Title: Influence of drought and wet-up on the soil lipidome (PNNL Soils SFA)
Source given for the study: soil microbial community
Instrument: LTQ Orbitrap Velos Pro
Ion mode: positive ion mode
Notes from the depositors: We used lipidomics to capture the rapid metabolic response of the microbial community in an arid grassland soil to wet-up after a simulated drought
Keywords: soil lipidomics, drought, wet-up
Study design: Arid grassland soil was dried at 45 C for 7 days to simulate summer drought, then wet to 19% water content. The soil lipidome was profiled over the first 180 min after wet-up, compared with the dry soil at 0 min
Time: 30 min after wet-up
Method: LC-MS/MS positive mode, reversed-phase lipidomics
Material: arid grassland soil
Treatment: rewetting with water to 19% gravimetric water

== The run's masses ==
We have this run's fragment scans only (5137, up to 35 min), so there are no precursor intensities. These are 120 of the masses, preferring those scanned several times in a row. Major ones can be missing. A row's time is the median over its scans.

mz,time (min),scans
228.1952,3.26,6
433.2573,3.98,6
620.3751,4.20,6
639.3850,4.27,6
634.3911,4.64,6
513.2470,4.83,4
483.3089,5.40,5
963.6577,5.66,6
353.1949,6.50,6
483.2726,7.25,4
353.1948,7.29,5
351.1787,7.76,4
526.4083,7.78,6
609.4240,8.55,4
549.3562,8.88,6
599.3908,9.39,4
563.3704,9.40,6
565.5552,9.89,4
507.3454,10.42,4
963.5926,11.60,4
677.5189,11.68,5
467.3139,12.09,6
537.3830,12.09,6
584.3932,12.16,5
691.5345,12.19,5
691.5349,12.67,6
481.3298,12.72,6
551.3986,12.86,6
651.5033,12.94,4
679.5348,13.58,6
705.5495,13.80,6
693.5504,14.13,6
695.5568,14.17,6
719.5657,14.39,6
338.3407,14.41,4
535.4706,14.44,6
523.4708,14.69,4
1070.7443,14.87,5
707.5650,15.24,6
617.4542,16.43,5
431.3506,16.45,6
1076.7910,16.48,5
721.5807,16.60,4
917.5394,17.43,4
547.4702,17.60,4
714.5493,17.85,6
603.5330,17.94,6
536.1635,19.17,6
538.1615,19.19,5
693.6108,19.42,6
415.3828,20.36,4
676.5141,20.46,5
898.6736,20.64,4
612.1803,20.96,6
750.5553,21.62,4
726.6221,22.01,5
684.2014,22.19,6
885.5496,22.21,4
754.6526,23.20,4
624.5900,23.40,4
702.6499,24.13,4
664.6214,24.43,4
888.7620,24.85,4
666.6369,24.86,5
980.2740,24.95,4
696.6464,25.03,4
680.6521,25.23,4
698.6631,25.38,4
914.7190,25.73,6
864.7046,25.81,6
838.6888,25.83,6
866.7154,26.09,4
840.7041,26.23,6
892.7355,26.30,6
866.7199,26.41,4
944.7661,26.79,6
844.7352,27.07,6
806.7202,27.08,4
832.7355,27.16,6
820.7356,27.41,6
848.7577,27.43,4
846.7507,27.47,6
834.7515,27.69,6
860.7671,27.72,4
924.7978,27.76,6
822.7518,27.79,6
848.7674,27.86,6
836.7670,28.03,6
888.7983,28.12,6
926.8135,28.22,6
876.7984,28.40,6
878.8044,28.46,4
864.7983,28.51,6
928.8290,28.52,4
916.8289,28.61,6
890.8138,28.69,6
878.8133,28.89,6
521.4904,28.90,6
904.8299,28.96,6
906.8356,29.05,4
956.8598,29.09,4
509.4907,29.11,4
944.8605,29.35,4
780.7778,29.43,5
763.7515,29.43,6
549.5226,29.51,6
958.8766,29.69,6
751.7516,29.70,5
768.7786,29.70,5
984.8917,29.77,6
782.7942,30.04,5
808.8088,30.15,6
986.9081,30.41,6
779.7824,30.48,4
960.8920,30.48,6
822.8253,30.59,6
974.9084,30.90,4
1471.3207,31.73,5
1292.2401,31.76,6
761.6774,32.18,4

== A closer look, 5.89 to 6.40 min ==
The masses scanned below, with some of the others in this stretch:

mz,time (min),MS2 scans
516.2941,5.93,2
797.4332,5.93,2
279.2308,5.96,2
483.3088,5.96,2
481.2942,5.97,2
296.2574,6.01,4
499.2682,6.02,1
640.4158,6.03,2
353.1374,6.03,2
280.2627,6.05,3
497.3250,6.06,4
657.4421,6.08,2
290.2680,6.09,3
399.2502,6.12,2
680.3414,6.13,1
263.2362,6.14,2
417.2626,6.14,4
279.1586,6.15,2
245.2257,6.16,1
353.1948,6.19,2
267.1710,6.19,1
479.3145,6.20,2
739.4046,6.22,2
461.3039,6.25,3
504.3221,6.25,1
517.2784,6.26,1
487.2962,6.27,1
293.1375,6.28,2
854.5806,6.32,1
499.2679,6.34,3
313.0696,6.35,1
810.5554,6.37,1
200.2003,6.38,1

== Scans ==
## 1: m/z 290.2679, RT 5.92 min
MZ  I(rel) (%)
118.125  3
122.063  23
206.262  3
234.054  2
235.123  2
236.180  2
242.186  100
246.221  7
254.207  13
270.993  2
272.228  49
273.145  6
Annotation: Best ion formula, uncertain: C16H36NO3+. This scan alone may not settle the call. Some main peaks are unassigned, so the spectrum may be mixed.

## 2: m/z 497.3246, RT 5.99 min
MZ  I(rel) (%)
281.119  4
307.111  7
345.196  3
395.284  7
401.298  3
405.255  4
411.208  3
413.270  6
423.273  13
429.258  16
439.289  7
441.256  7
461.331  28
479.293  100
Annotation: The ion is C31H45O5+. This scan alone may not settle the call. Some main peaks are unassigned, so the spectrum may be mixed.

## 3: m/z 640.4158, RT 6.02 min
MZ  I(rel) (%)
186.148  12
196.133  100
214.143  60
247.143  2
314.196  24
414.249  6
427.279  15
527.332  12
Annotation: Putatively Enniatin B (C33H57N3O9, [M+H]+): CC(C)C1OC(=O)C(C(C)C)N(C)C(=O)C(C(C)C)OC(=O)C(C(C)C)N(C)C(=O)C(C(C)C)OC(=O)C(C(C)C)N(C)C1=O. (Organic acids and derivatives > Peptidomimetics).
Assigned peaks:
- 186.148: C10H20NO2+
- 196.133: C11H18NO2+
- 214.143: C11H20NO3+
- 314.196: C16H28NO5+
- 414.249: C21H36NO7+
- 427.279: C22H39N2O6+
- 527.332: C27H47N2O8+ (C6H11NO lost)

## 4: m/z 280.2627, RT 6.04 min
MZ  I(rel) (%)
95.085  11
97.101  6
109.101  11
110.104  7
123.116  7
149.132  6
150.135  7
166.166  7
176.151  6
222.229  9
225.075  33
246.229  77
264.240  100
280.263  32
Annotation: The ion is C18H34NO+. This scan alone may not settle the call. Some main peaks are unassigned, so the spectrum may be mixed.

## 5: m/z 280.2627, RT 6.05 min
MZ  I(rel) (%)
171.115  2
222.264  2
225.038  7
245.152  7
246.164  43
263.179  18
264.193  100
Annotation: The ion is C18H34NO+. This scan alone may not settle the call. Some main peaks are unassigned, so the spectrum may be mixed.

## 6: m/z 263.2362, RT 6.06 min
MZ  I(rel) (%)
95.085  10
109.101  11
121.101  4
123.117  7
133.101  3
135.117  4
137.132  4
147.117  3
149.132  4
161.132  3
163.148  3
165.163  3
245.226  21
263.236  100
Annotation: The ion is C18H31O+. Confidence 1.00. Class: Fatty Acyls.
Assigned peaks:
- 95.085: C7H11+ (C11H20O lost)
- 109.101: C8H13+ (C10H18O lost)
- 121.101: C9H13+ (C9H18O lost)
- 123.117: C9H15+ (C9H16O lost)
- 133.101: C10H13+ (C8H18O lost)
- 135.117: C10H15+ (C8H16O lost)
- 137.132: C10H17+ (C8H14O lost)
- 147.117: C11H15+ (C7H16O lost)
- 149.132: C11H17+ (C7H14O lost)
- 161.132: C12H17+ (C6H14O lost)
- 163.148: C12H19+ (C6H12O lost)
- 165.163: C12H21+ (C6H10O lost)
- 245.226: C18H29+ (H2O lost)
- 263.236: C18H31O+ precursor

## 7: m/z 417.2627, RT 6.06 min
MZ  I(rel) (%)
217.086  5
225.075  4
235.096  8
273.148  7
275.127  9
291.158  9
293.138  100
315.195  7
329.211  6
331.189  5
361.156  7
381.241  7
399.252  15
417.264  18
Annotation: The ion is C25H37O5+. Confidence 0.99.
Assigned peaks:
- 217.086: C13H13O3+
- 225.075: C11H13O5+ (C14H24 lost)
- 235.096: C13H15O4+ (C12H22O lost)
- 273.148: C17H21O3+ (C8H16O2 lost)
- 275.127: C16H19O4+ (C9H18O lost)
- 291.158: C17H23O4+ (C8H14O lost)
- 293.138: C16H21O5+ (C9H16 lost)
- 315.195: C20H27O3+ (C5H10O2 lost)
- 329.211: C21H29O3+ (C4H8O2 lost)
- 331.189: C20H27O4+ (C5H10O lost)
- 381.241: C25H33O3+ (2 H2O lost)
- 399.252: C25H35O4+ (H2O lost)
- 417.264: C25H37O5+ precursor

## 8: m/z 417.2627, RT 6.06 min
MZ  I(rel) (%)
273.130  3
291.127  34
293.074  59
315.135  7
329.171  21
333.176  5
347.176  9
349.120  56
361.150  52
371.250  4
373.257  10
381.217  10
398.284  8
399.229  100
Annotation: The ion is C25H37O5+. This scan alone may not settle the call. Some main peaks are unassigned, so the spectrum may be mixed.

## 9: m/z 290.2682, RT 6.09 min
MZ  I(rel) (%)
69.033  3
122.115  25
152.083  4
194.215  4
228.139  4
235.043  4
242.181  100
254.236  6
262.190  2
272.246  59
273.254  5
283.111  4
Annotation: Best ion formula, uncertain: C16H36NO3+. This scan alone may not settle the call. Some main peaks are unassigned, so the spectrum may be mixed.

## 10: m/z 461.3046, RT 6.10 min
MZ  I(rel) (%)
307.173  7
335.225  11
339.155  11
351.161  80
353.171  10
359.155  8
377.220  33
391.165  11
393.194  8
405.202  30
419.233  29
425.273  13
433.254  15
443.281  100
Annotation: Best ion formula, uncertain: C31H41O3+. Possibly formed in the source. Some main peaks are unassigned, so the spectrum may be mixed.

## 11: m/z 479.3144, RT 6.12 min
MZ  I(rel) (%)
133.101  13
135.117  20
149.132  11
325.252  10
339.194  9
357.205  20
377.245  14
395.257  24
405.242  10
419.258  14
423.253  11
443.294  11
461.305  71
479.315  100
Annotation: The ion is C31H43O4+. Another ion of the same compound would help confirm this. Confidence 0.93.
Assigned peaks:
- 133.101: C10H13+
- 135.117: C10H15+
- 149.132: C11H17+
- 325.252: C23H33O+ (C8H10O3 lost)
- 339.194: C22H27O3+ (C9H16O lost)
- 357.205: C22H29O4+ (C9H14 lost)
- 377.245: C26H33O2+ (C5H10O2 lost)
- 395.257: C26H35O3+ (C5H8O lost)
- 405.242: C27H33O3+ (C4H10O lost)
- 419.258: C28H35O3+ (C3H8O lost)
- 423.253: C27H35O4+ (C4H8 lost)
- 443.294: C31H39O2+ (2 H2O lost)
- 461.305: C31H41O3+ (H2O lost)
- 479.315: C31H43O4+ precursor

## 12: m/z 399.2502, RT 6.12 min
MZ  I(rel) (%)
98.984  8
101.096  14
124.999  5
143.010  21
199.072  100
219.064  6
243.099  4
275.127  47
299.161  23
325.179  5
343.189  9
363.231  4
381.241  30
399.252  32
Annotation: [M+H]+ of C18H39O7P, probably Tri(butoxyethyl)phosphate, CCCCOCCOP(=O)(OCCOCCCC)OCCOCCCC. Confidence 0.84. Class: Organic phosphoric acids and derivatives.
Possible structures for C18H39O7P [M+H]+ (probability):
- Tri(butoxyethyl)phosphate, CCCCOCCOP(=O)(OCCOCCCC)OCCOCCCC, p=84%
- something else, p=16%
Assigned peaks:
- 98.984: H4O4P+
- 101.096: C6H13O+
- 124.999: C2H6O4P+
- 143.010: C2H8O5P+
- 199.072: C6H16O5P+
- 243.099: C8H20O6P+ (C10H20O lost)
- 299.161: C12H28O6P+ (C6H12O lost)
- 399.252: C18H40O7P+ precursor

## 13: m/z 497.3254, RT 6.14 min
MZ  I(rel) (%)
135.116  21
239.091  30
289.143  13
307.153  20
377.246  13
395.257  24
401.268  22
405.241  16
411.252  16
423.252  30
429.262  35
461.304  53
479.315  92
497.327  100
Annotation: The ion is C31H45O5+. Confidence 0.98.
Assigned peaks:
- 135.116: C10H15+
- 239.091: C12H15O5+
- 289.143: C17H21O4+
- 307.153: C17H23O5+ (C14H22 lost)
- 377.246: C26H33O2+ (C5H12O3 lost)
- 395.257: C26H35O3+ (C5H10O2 lost)
- 401.268: C25H37O4+ (C6H8O lost)
- 411.252: C26H35O4+ (C5H10O lost)
- 423.252: C27H35O4+ (C4H10O lost)
- 429.262: C26H37O5+ (C5H8 lost)
- 461.304: C31H41O3+ (2 H2O lost)
- 479.315: C31H43O4+ (H2O lost)
- 497.327: C31H45O5+ precursor

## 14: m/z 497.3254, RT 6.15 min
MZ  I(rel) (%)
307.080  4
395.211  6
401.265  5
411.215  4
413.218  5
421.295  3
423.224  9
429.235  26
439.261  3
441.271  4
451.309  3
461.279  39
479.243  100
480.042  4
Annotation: The ion is C31H45O5+. This scan alone may not settle the call. Some main peaks are unassigned, so the spectrum may be mixed.

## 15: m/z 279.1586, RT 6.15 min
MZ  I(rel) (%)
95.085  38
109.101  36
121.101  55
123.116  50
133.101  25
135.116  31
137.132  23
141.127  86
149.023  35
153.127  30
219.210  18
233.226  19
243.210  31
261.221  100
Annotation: C16H23O4+; most likely C16H22O4 as [M+H]+. No structure assigned. Confidence 0.78.
Assigned peaks:
- 95.085: C7H11+ (C9H12O4 lost)
- 109.101: C8H13+ (C8H10O4 lost)
- 121.101: C9H13+ (C7H10O4 lost)
- 123.116: C9H15+ (C7H8O4 lost)
- 133.101: C10H13+ (C6H10O4 lost)
- 135.116: C10H15+ (C6H8O4 lost)
- 137.132: C10H17+ (C6H6O4 lost)
- 141.127: C9H17O+ (C7H6O3 lost)
- 149.023: C8H5O3+ (C8H18O lost)
- 153.127: C10H17O+ (C6H6O3 lost)

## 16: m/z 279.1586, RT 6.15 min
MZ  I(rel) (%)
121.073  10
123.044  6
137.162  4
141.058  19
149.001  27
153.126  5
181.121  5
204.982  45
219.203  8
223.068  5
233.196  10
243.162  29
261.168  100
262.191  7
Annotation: Best ion formula, uncertain: C16H23O4+. This scan alone may not settle the call. Some main peaks are unassigned, so the spectrum may be mixed.

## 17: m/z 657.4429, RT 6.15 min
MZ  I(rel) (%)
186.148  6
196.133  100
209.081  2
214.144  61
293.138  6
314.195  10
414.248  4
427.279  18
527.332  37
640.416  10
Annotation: Appears at about the same time as scan 3, and together they fit one molecule, C33H57N3O9, as [M+H]+ there and [M+NH4]+ here. Level 3: C33H57N3O9 | [M+NH4]+ | Enniatin B or isomer | CC(C)C1OC(=O)C(C(C)C)N(C)C(=O)C(C(C)C)OC(=O)C(C(C)C)N(C)C(=O)C(C(C)C)OC(=O)C(C(C)C)N(C)C1=O. Compound class: Organic acids and derivatives / Peptidomimetics.
Assigned peaks:
- 196.133: C11H18NO2+
- 214.144: C11H20NO3+
- 427.279: C22H39N2O6+
- 527.332: C27H47N2O8+ (C6H14N2O lost)
- 640.416: C33H58N3O9+ (NH3 lost)

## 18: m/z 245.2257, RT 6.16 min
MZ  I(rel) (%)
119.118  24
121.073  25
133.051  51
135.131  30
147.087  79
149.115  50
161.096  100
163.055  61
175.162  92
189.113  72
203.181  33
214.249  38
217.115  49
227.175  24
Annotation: The ion is C18H29+. This scan alone may not settle the call. Some main peaks are unassigned, so the spectrum may be mixed.

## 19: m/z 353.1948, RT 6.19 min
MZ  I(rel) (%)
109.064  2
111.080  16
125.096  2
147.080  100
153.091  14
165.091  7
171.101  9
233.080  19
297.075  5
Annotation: C19H29O6+; most likely C19H28O6 as [M+H]+. No structure assigned. Confidence 0.97.
Assigned peaks:
- 111.080: C7H11O+
- 147.080: C10H11O+
- 153.091: C9H13O2+
- 165.091: C10H13O2+ (C9H16O4 lost)
- 171.101: C9H15O3+ (C10H14O3 lost)

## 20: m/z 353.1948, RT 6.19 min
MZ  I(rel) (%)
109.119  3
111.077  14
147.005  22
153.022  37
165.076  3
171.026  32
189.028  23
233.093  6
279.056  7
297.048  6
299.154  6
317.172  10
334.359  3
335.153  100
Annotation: The ion is C19H29O6+. This scan alone may not settle the call. Some main peaks are unassigned, so the spectrum may be mixed.

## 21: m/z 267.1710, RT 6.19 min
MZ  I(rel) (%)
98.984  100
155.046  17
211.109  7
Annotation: Best structure, with high confidence: Tributyl phosphate, CCCCOP(=O)(OCCCC)OCCCC (C12H27O4P, [M+H]+). Confidence 0.92. Class: Organic phosphoric acids and derivatives.
Possible structures for C12H27O4P [M+H]+ (probability):
- Tributyl phosphate, CCCCOP(=O)(OCCCC)OCCCC, p=92%
- something else, p=8%
Assigned peaks:
- 98.984: H4O4P+ (C12H24 lost)
- 155.046: C4H12O4P+ (C8H16 lost)
- 211.109: C8H20O4P+ (C4H8 lost)

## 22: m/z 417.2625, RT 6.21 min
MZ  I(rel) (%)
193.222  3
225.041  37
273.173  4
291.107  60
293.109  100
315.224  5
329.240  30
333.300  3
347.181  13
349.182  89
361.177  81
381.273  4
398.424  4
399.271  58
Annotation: The ion is C25H37O5+. This scan alone may not settle the call. Some main peaks are unassigned, so the spectrum may be mixed.

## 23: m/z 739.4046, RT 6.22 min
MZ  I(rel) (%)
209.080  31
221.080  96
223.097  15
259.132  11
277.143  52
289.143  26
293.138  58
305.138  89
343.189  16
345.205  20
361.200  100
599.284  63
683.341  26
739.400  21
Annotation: Mass differences fit C4H8 to 683.341. Tentative formulas, best first: C42H59O11+ 0.57. The first would be C42H58O11 as [M+H]+. Under C42H59O11+: assigned product ions: 683.341 C38H51O11+, 599.284 C33H43O10+, 361.200 C21H29O5+, 345.205 C21H29O4+, 343.189 C21H27O4+, 305.138 C17H21O5+, 293.138 C16H21O5+, 289.143 C17H21O4+, 277.143 C16H21O4+, 259.132 C16H19O3+, 223.097 C12H15O4+, 221.080 C12H13O4+, 209.080 C11H13O4+. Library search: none.

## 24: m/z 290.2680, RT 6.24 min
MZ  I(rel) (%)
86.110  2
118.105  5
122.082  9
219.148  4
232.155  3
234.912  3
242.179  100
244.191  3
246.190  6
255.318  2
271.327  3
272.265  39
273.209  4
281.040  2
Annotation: Best ion formula, uncertain: C16H36NO3+. Some main peaks are unassigned, so the spectrum may be mixed.

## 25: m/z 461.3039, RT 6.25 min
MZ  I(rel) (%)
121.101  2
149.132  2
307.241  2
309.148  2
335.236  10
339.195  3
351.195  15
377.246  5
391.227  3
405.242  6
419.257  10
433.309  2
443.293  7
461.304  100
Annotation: Level 4: C31H41O3+.
Assigned peaks:
- 121.101: C9H13+
- 149.132: C11H17+
- 307.241: C23H31+ (C8H10O3 lost)
- 309.148: C20H21O3+ (C11H20 lost)
- 335.236: C24H31O+ (C7H10O2 lost)
- 339.195: C22H27O3+ (C9H14 lost)
- 351.195: C23H27O3+ (C8H14 lost)
- 377.246: C26H33O2+ (C5H8O lost)
- 391.227: C26H31O3+ (C5H10 lost)
- 405.242: C27H33O3+ (C4H8 lost)
- 419.257: C28H35O3+ (C3H6 lost)
- 433.309: C30H41O2+ (CO lost)
- 443.293: C31H39O2+ (H2O lost)
- 461.304: C31H41O3+ precursor

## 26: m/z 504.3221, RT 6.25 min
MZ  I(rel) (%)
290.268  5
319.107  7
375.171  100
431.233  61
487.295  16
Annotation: Best ion formula, uncertain: C29H47NO4P+. Confidence 0.59.
Possible structures for C29H43O4P [M+NH4]+ (probability):
- CC(C)(C)c1cc2c(c(C(C)(C)C)c1)OP(=O)(O)Oc1c(cc(C(C)(C)C)cc1C(C)(C)C)C2, p=47%
- something else, p=53%
Assigned peaks:
- 319.107: C17H20O4P+ (C12H27N lost)
- 375.171: C21H28O4P+ (C8H19N lost)
- 431.233: C25H36O4P+ (C4H11N lost)
- 487.295: C29H44O4P+ (NH3 lost)

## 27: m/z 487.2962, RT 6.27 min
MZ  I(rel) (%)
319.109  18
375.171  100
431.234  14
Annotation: [M+H]+ of C29H43O4P; best candidate, uncertain: CC(C)(C)c1cc2c(c(C(C)(C)C)c1)OP(=O)(O)Oc1c(cc(C(C)(C)C)cc1C(C)(C)C)C2. Confidence 0.54. Class: Organic phosphoric acids and derivatives.
Possible structures for C29H43O4P [M+H]+ (probability):
- CC(C)(C)c1cc2c(c(C(C)(C)C)c1)OP(=O)(O)Oc1c(cc(C(C)(C)C)cc1C(C)(C)C)C2, p=54%
- CC(C)(C)c1ccc2c(C(C)(C)C)c1Cc1c(C(C)(C)C)ccc(c1C(C)(C)C)OP(=O)(O)O2, p=4%
- COP1(=O)Oc2c(cc(C(C)(C)C)cc2C(C)(C)C)-c2cc(C(C)(C)C)cc(C(C)(C)C)c2O1, p=4%
- CC(C)(C)c1cc2c(c(C(C)(C)C)c1)Cc1c(cc(C(C)(C)C)cc1C(C)(C)C)OP(=O)(O)O2, p=4%
- something else, p=34%
Assigned peaks:
- 319.109: C17H20O4P+ (C12H24 lost)
- 375.171: C21H28O4P+ (C8H16 lost)
- 431.234: C25H36O4P+ (C4H8 lost)

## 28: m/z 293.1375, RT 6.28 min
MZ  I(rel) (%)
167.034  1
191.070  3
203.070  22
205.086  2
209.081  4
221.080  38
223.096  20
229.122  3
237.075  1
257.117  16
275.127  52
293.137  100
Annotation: The ion is C16H21O5+. Confidence 1.00.
Assigned peaks:
- 191.070: C11H11O3+ (C5H10O2 lost)
- 203.070: C12H11O3+ (C4H10O2 lost)
- 209.081: C11H13O4+ (C5H8O lost)
- 221.080: C12H13O4+ (C4H8O lost)
- 223.096: C12H15O4+ (C4H6O lost)
- 229.122: C15H17O2+ (CH2O2 + H2O lost)
- 257.117: C16H17O3+ (2 H2O lost)
- 275.127: C16H19O4+ (H2O lost)
- 293.137: C16H21O5+ precursor

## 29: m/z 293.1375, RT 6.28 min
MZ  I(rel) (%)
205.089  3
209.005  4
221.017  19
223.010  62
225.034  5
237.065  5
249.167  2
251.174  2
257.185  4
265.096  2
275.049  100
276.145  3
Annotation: The ion is C16H21O5+. This scan alone may not settle the call. Some main peaks are unassigned, so the spectrum may be mixed.

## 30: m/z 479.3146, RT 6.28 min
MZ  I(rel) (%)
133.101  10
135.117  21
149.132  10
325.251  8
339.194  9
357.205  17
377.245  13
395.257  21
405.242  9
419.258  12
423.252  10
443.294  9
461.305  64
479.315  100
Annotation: Best ion formula, uncertain: C31H43O4+. Another ion of the same compound would help confirm this. Confidence 0.89.
Assigned peaks:
- 133.101: C10H13+
- 135.117: C10H15+
- 149.132: C11H17+
- 325.251: C23H33O+ (C8H10O3 lost)
- 339.194: C22H27O3+ (C9H16O lost)
- 357.205: C22H29O4+ (C9H14 lost)
- 377.245: C26H33O2+ (C5H10O2 lost)
- 395.257: C26H35O3+ (C5H8O lost)
- 405.242: C27H33O3+ (C4H10O lost)
- 419.258: C28H35O3+ (C3H8O lost)
- 423.252: C27H35O4+ (C4H8 lost)
- 443.294: C31H39O2+ (2 H2O lost)
- 461.305: C31H41O3+ (H2O lost)
- 479.315: C31H43O4+ precursor

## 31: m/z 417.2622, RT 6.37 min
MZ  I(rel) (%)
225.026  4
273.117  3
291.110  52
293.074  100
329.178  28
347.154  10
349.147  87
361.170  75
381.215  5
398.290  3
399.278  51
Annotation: The ion is C25H37O5+. This scan alone may not settle the call. Some main peaks are unassigned, so the spectrum may be mixed.

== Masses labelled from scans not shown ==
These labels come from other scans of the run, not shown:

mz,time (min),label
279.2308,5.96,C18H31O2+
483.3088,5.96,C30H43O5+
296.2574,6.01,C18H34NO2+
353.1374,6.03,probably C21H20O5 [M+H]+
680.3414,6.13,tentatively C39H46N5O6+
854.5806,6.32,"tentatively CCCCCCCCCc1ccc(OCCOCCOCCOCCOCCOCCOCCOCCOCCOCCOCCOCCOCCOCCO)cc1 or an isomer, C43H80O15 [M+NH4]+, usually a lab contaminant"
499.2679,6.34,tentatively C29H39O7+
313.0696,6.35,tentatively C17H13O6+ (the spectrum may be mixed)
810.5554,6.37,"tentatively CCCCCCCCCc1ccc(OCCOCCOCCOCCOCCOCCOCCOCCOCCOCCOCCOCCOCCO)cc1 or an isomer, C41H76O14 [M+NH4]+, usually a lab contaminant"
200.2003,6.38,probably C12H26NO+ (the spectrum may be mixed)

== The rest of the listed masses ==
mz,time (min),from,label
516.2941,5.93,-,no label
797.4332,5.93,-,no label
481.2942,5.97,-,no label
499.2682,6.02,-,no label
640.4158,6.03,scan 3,"putatively Enniatin B, C33H57N3O9 [M+H]+"
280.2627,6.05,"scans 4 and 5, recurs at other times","probably C18H34NO+ (the spectrum may be mixed) (perhaps background, or a peak's tail)"
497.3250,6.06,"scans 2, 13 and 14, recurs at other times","probably C31H45O5+ (the spectrum may be mixed) (perhaps background, or a peak's tail)"
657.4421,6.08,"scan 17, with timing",probably [M+NH4]+ of the molecule that gives 640.4158 (putatively Enniatin B)
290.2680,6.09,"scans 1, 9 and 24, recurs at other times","tentatively C16H36NO3+ (the spectrum may be mixed) (perhaps background, or a peak's tail)"
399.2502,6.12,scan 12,"likely Tri(butoxyethyl)phosphate, C18H39O7P [M+H]+, usually a lab contaminant"
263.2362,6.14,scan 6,C18H31O+
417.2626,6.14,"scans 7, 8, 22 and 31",C25H37O5+
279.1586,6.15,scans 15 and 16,probably C16H22O4 [M+H]+
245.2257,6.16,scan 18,probably C18H29+ (the spectrum may be mixed)
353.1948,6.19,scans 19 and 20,probably C19H28O6 [M+H]+
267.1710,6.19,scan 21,"Tributyl phosphate, C12H27O4P [M+H]+, usually a lab contaminant"
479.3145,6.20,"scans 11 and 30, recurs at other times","probably C31H43O4+ (perhaps background, or a peak's tail)"
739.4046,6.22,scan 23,no label
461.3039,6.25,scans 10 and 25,tentatively C31H41O3+ (the spectrum may be mixed)
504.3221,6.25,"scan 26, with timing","probably [M+NH4]+ of the molecule that gives 487.2962 (C29H43O4P), usually a lab contaminant"
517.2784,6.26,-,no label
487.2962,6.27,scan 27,"tentatively CC(C)(C)c1cc2c(c(C(C)(C)C)c1)OP(=O)(O)Oc1c(cc(C(C)(C)C)cc1C(C)(C)C)C2, C29H43O4P [M+H]+, usually a lab contaminant"
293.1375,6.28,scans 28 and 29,C16H21O5+

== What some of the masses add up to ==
- At 6.03 min, 2 masses probably come from one molecule, putatively Enniatin B (C33H57N3O9): 640.4158 [M+H]+ and 657.4421 [M+NH4]+.
- At 6.27 min, 2 masses probably come from one molecule, tentatively CC(C)(C)c1cc2c(c(C(C)(C)C)c1)OP(=O)(O)Oc1c(cc(C(C)(C)C)cc1C(C)(C)C)C2 (C29H43O4P), usually a lab contaminant: 487.2962 [M+H]+ and 504.3221 [M+NH4]+.